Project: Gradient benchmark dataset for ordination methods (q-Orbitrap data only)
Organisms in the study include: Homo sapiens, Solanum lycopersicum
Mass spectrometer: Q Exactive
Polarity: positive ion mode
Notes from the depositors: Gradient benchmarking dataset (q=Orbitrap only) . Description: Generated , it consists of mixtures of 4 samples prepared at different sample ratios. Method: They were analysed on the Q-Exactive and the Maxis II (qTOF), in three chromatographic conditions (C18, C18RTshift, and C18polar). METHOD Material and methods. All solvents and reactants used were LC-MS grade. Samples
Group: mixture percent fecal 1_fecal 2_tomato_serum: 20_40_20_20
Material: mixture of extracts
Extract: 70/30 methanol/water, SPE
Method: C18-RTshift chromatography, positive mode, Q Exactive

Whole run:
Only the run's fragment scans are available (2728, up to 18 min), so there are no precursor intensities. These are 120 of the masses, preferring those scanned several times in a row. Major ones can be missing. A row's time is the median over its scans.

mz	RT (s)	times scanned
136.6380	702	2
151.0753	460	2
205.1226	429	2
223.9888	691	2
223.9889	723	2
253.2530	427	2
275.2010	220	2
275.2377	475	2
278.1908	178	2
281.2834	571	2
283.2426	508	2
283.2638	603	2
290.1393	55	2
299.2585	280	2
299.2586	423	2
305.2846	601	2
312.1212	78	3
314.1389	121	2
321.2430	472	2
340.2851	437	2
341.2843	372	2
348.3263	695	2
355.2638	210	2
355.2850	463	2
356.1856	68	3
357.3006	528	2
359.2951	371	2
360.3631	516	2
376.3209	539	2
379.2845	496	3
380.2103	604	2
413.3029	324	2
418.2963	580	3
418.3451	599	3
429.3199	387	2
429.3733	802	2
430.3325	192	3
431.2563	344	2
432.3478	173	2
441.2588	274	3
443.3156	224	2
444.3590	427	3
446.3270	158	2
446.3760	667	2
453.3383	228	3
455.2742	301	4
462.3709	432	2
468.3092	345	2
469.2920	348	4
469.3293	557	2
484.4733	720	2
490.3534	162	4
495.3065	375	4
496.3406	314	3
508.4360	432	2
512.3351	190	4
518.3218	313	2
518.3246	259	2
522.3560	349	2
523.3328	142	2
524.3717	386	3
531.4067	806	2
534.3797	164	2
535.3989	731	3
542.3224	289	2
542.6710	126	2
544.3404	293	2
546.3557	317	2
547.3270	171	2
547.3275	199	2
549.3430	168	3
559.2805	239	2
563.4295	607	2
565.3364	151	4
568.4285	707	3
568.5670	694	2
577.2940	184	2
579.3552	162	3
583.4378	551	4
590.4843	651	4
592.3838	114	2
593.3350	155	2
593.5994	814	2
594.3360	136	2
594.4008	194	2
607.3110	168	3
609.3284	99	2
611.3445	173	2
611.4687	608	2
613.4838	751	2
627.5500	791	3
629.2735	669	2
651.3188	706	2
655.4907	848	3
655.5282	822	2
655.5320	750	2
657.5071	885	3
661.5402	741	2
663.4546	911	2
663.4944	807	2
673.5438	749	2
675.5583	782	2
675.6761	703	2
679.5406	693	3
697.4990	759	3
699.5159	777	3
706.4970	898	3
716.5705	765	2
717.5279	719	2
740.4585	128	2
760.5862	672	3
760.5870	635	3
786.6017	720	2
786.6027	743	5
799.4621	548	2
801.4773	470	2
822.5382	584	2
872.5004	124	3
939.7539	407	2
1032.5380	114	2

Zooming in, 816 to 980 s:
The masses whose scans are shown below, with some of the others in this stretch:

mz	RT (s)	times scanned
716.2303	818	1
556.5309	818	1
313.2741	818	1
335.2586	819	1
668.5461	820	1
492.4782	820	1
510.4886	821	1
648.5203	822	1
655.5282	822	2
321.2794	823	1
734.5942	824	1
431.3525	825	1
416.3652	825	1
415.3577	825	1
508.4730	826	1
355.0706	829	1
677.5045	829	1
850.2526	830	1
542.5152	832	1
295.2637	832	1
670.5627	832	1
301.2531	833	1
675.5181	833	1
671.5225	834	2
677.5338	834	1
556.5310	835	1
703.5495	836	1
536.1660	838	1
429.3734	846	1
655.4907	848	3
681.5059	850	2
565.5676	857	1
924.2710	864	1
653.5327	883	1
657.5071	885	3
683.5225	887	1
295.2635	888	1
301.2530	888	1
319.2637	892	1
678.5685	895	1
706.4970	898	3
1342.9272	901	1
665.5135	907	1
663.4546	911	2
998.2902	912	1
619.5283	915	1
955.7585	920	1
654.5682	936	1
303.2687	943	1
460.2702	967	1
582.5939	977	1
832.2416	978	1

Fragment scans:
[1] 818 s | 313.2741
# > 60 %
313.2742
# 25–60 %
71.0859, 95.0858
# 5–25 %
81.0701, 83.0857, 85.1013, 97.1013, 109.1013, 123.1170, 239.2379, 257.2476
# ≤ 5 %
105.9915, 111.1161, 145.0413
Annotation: Ion formula C19H37O3+; adduct and structure open. Confidence 1.00. Class: Glycerolipids.
Peak formulas, by exact mass: 71.0859 = C5H11+ | 81.0701 = C6H9+ | 83.0857 = C6H11+ | 85.1013 = C6H13+ | 95.0858 = C7H11+ | 97.1013 = C7H13+ | 109.1013 = C8H13+ | 111.1161 = C8H15+ | 123.1170 = C9H15+ | 239.2379 = C16H31O+ | 257.2476 = C16H33O2+ | 313.2742 = precursor

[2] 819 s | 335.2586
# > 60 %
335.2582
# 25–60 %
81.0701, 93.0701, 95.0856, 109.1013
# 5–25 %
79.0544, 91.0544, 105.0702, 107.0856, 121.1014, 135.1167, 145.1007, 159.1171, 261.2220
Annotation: Ion formula C21H35O3+; adduct and structure open. Confidence 1.00.
Peak formulas, by exact mass: 79.0544 = C6H7+ | 81.0701 = C6H9+ | 91.0544 = C7H7+ | 93.0701 = C7H9+ | 95.0856 = C7H11+ | 105.0702 = C8H9+ | 107.0856 = C8H11+ | 109.1013 = C8H13+ | 145.1007 = C11H13+ | 159.1171 = C12H15+ | 261.2220 = C18H29O+ | 335.2582 = precursor

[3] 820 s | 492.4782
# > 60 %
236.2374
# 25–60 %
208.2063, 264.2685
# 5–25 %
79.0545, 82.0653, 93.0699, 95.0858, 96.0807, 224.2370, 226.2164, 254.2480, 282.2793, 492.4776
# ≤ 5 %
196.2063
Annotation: [M+H-H2O]+ of Cer 32:1;O2, C32H63NO3 (rule-based lipid annotation).
Peak formulas, by exact mass: 79.0545 = C6H7+ | 82.0653 = C5H8N+ | 93.0699 = C7H9+ | 95.0858 = C7H11+ | 96.0807 = C6H10N+ | 196.2063 = C13H26N+ | 208.2063 = C14H26N+ | 224.2370 = C15H30N+ | 226.2164 = C14H28NO+ | 236.2374 = C16H30N+ | 254.2480 = C16H32NO+ | 264.2685 = C18H34N+ | 282.2793 = C18H36NO+ | 492.4776 = precursor

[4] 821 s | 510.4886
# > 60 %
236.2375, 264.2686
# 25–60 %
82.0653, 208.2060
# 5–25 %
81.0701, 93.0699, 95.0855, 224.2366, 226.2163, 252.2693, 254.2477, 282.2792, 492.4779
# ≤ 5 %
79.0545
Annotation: Comes out with scan 3, and together they fit one molecule, C32H63NO3, as [M+H-H2O]+ there and [M+H]+ here. Lipid: Cer 32:1;O2 (C32H63NO3, [M+H]+).
Peak formulas, by exact mass: 79.0545 = C6H7+ | 81.0701 = C6H9+ | 82.0653 = C5H8N+ | 93.0699 = C7H9+ | 95.0855 = C7H11+ | 208.2060 = C14H26N+ | 224.2366 = C15H30N+ | 226.2163 = C14H28NO+ | 236.2375 = C16H30N+ | 252.2693 = C17H34N+ | 254.2477 = C16H32NO+ | 264.2686 = C18H34N+ | 282.2792 = C18H36NO+ | 492.4779 = C32H62NO2+

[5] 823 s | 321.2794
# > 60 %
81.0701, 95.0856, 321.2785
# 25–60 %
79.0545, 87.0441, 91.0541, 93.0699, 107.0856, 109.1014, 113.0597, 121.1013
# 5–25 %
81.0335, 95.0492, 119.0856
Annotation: Ion formula C21H37O2+; adduct and structure open. Confidence 1.00.
Peak formulas, by exact mass: 79.0545 = C6H7+ | 81.0335 = C5H5O+ | 81.0701 = C6H9+ | 87.0441 = C4H7O2+ | 91.0541 = C7H7+ | 93.0699 = C7H9+ | 95.0492 = C6H7O+ | 95.0856 = C7H11+ | 107.0856 = C8H11+ | 109.1014 = C8H13+ | 113.0597 = C6H9O2+ | 119.0856 = C9H11+ | 321.2785 = precursor

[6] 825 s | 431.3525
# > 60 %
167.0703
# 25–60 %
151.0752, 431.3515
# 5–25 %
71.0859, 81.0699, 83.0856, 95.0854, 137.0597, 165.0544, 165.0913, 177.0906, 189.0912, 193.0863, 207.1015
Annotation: Ion formula C28H47O3+; adduct and structure open. Confidence 0.99.
Peak formulas, by exact mass: 71.0859 = C5H11+ | 81.0699 = C6H9+ | 83.0856 = C6H11+ | 95.0854 = C7H11+ | 137.0597 = C8H9O2+ | 151.0752 = C9H11O2+ | 165.0544 = C9H9O3+ | 165.0913 = C10H13O2+ | 167.0703 = C9H11O3+ | 177.0906 = C11H13O2+ | 189.0912 = C12H13O2+ | 193.0863 = C11H13O3+ | 207.1015 = C12H15O3+ | 431.3515 = precursor

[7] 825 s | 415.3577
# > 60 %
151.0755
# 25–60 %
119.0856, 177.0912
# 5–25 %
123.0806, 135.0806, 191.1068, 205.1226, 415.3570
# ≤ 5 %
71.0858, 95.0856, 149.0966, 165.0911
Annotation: Ion formula C28H47O2+; adduct and structure open. Confidence 0.98.
Peak formulas, by exact mass: 95.0856 = C7H11+ | 119.0856 = C9H11+ | 123.0806 = C8H11O+ | 135.0806 = C9H11O+ | 151.0755 = C9H11O2+ | 165.0911 = C10H13O2+ | 177.0912 = C11H13O2+ | 191.1068 = C12H15O2+ | 205.1226 = C13H17O2+ | 415.3570 = precursor

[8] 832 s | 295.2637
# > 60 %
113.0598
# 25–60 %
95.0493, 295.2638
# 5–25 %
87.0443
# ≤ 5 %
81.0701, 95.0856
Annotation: Ion formula C19H35O2+; adduct and structure open. Confidence 0.99.
Peak formulas, by exact mass: 87.0443 = C4H7O2+ | 95.0493 = C6H7O+ | 113.0598 = C6H9O2+ | 295.2638 = precursor

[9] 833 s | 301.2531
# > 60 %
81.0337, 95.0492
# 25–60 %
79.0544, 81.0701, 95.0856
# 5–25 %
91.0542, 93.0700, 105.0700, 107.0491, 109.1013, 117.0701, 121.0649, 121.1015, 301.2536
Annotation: Ion formula C21H33O+; adduct and structure open. Confidence 0.99.
Candidates, with the chance of each: 44% 2-[(1E,8Z,11Z)-heptadeca-1,8,11-trienyl]furan, CCCCCC=CCC=CCCCCCC=Cc1ccco1 as [M+H]+ | 9% 1,4-Epoxy-16-hydroxyheneicos-1,3,12,14-tetraene, CCCCCC(O)C=CC=CCCCCCCCc1ccco1 as [M+H-H2O]+ | 47% none of these
Peak formulas, by exact mass: 79.0544 = C6H7+ | 81.0337 = C5H5O+ | 81.0701 = C6H9+ | 91.0542 = C7H7+ | 93.0700 = C7H9+ | 95.0492 = C6H7O+ | 95.0856 = C7H11+ | 105.0700 = C8H9+ | 107.0491 = C7H7O+ | 109.1013 = C8H13+ | 117.0701 = C9H9+ | 121.0649 = C8H9O+ | 301.2536 = precursor

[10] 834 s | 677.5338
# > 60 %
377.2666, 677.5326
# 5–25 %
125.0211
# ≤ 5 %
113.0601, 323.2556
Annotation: Ranked ion formulas (unconfirmed): C39H74NaO7+, score 0.13.

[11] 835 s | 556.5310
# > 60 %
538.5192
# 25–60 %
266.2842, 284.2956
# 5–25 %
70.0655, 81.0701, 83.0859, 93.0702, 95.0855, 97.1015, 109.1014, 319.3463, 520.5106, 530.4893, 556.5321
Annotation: Likely formula C34H69NO4 ([M+H]+, ion C34H70NO4+). Confidence 0.95. Class: Sphingolipids.
Peak formulas, by exact mass: 70.0655 = C4H8N+ | 81.0701 = C6H9+ | 83.0859 = C6H11+ | 93.0702 = C7H9+ | 95.0855 = C7H11+ | 97.1015 = C7H13+ | 109.1014 = C8H13+ | 266.2842 = C18H36N+ | 284.2956 = C18H38NO+ | 520.5106 = C34H66NO2+ | 538.5192 = C34H68NO3+ | 556.5321 = precursor

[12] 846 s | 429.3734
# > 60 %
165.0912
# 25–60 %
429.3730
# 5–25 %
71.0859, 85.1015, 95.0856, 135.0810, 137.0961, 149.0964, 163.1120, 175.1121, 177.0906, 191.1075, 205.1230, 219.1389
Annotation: Ion formula C29H49O2+; adduct and structure open. Confidence 0.98.
Peak formulas, by exact mass: 71.0859 = C5H11+ | 85.1015 = C6H13+ | 95.0856 = C7H11+ | 135.0810 = C9H11O+ | 137.0961 = C9H13O+ | 149.0964 = C10H13O+ | 163.1120 = C11H15O+ | 165.0912 = C10H13O2+ | 175.1121 = C12H15O+ | 177.0906 = C11H13O2+ | 191.1075 = C12H15O2+ | 205.1230 = C13H17O2+ | 219.1389 = C14H19O2+ | 429.3730 = precursor

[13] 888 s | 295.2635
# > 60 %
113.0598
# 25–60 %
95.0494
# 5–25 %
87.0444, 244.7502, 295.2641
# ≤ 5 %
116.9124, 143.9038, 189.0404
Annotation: Likely formula C19H34O2 ([M+H]+, ion C19H35O2+). Confidence 0.72.
Peak formulas, by exact mass: 87.0444 = C4H7O2+ | 95.0494 = C6H7O+ | 113.0598 = C6H9O2+ | 295.2641 = precursor

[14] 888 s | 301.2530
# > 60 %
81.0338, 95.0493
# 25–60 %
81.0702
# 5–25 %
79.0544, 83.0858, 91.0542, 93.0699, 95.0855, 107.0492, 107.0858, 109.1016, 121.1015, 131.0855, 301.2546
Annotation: Ion formula C21H33O+; adduct and structure open. Confidence 0.98.
Candidates for C21H32O [M+H]+, with the chance of each: 19% 2-[(1E,8Z,11Z)-heptadeca-1,8,11-trienyl]furan, CCCCCC=CCC=CCCCCCC=Cc1ccco1 | 81% none of these
Peak formulas, by exact mass: 79.0544 = C6H7+ | 81.0338 = C5H5O+ | 81.0702 = C6H9+ | 83.0858 = C6H11+ | 91.0542 = C7H7+ | 93.0699 = C7H9+ | 95.0493 = C6H7O+ | 95.0855 = C7H11+ | 107.0492 = C7H7O+ | 107.0858 = C8H11+ | 109.1016 = C8H13+ | 131.0855 = C10H11+ | 301.2546 = precursor

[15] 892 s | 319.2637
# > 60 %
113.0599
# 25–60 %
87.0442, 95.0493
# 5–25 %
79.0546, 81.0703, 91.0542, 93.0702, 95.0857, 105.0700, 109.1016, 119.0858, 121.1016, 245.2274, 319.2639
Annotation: Ion formula C21H35O2+; adduct and structure open. Confidence 1.00.
Peak formulas, by exact mass: 79.0546 = C6H7+ | 81.0703 = C6H9+ | 87.0442 = C4H7O2+ | 91.0542 = C7H7+ | 93.0702 = C7H9+ | 95.0493 = C6H7O+ | 95.0857 = C7H11+ | 105.0700 = C8H9+ | 109.1016 = C8H13+ | 113.0599 = C6H9O2+ | 119.0858 = C9H11+ | 245.2274 = C18H29+ | 319.2639 = precursor

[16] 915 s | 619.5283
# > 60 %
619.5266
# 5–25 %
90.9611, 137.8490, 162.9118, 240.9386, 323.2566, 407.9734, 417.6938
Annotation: Likely inorganic or metal-containing ion. Confidence 0.65.

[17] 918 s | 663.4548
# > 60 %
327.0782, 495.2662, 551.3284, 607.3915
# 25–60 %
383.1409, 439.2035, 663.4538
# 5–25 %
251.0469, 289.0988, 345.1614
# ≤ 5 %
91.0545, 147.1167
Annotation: C42H63O4P, [M+H]+: Tris(2,4-di-tert-butylphenyl)phosphate or an isomer (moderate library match). CC(C)(C)c1ccc(OP(=O)(Oc2ccc(C(C)(C)C)cc2C(C)(C)C)Oc2ccc(C(C)(C)C)cc2C(C)(C)C)c(C(C)(C)C)c1.
Peak formulas, by exact mass: 383.1409 = C22H24O4P+ | 439.2035 = C26H32O4P+ | 495.2662 = C30H40O4P+ | 551.3284 = C34H48O4P+ | 607.3915 = C38H56O4P+ | 663.4538 = precursor

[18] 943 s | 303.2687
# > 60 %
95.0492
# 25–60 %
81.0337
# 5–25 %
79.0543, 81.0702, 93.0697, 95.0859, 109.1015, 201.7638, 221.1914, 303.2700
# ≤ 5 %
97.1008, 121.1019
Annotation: Ion formula C21H35O+; adduct and structure open. Confidence 0.99.
Peak formulas, by exact mass: 79.0543 = C6H7+ | 81.0337 = C5H5O+ | 81.0702 = C6H9+ | 93.0697 = C7H9+ | 95.0492 = C6H7O+ | 95.0859 = C7H11+ | 97.1008 = C7H13+ | 109.1015 = C8H13+ | 303.2700 = precursor

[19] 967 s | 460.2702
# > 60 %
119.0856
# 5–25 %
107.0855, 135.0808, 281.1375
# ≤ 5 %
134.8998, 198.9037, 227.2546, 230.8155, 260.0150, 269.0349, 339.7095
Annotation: Low-mass fragments fit 135.0808 C9H11O+, 119.0856 C9H11+, 107.0855 C8H11+. Ranked ion formulas (unconfirmed): C26H38NO6+, score 0.41.

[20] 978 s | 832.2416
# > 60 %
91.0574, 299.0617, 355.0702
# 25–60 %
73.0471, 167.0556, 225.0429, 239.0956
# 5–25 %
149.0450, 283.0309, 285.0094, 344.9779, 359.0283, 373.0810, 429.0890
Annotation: Likely siloxane background ion. Confidence 0.95.

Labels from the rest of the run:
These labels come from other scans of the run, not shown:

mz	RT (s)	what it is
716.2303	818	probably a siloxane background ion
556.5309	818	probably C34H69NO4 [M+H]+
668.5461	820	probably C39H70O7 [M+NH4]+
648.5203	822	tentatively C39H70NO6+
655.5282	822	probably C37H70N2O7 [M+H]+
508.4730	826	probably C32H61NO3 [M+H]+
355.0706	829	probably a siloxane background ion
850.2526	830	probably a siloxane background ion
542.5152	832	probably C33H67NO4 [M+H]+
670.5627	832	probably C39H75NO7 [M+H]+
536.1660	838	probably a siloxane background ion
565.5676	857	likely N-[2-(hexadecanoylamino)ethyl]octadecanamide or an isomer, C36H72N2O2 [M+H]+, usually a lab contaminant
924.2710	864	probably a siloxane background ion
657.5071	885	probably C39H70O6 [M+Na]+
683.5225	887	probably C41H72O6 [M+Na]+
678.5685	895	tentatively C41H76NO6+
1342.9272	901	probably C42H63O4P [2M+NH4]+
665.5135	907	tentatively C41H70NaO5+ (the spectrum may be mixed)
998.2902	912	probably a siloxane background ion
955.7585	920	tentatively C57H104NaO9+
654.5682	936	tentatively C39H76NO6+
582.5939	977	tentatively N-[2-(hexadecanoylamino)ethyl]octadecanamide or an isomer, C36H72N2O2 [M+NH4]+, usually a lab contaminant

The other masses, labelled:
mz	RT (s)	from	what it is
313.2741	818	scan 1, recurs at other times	C19H37O3+ (perhaps background, or a peak's tail)
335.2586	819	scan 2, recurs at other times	C21H35O3+ (perhaps background, or a peak's tail)
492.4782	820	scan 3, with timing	probably [M+H-H2O]+ of the molecule that gives 510.4886 (Cer 32:1;O2)
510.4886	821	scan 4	Cer 32:1;O2, C32H63NO3 [M+H]+
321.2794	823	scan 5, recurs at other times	C21H37O2+ (perhaps background, or a peak's tail)
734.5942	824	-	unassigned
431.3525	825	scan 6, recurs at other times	C28H47O3+ (perhaps background, or a peak's tail)
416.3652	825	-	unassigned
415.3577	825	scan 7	C28H47O2+
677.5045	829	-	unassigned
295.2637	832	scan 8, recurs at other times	C19H35O2+ (perhaps background, or a peak's tail)
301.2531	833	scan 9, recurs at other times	C21H33O+ (perhaps background, or a peak's tail)
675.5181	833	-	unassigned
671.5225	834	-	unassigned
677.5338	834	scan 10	unassigned
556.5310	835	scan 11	probably C34H69NO4 [M+H]+
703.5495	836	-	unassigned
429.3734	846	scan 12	C29H49O2+
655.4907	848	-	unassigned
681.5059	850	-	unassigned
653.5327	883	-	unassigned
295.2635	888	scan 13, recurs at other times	probably C19H34O2 [M+H]+ (perhaps background, or a peak's tail)
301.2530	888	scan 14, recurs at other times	C21H33O+ (perhaps background, or a peak's tail)
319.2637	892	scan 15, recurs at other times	C21H35O2+ (perhaps background, or a peak's tail)
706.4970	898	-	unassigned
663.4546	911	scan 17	tentatively Tris(2,4-di-tert-butylphenyl)phosphate or an isomer, C42H63O4P [M+H]+, usually a lab contaminant
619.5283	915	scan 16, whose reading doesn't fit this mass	unassigned
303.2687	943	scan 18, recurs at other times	C21H35O+ (perhaps background, or a peak's tail)
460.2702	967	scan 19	unassigned
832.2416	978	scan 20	probably a siloxane background ion

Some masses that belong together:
- At 821 s, 2 masses probably come from one molecule, Cer 32:1;O2 (C32H63NO3): 510.4886 [M+H]+ and 492.4782 [M+H-H2O]+.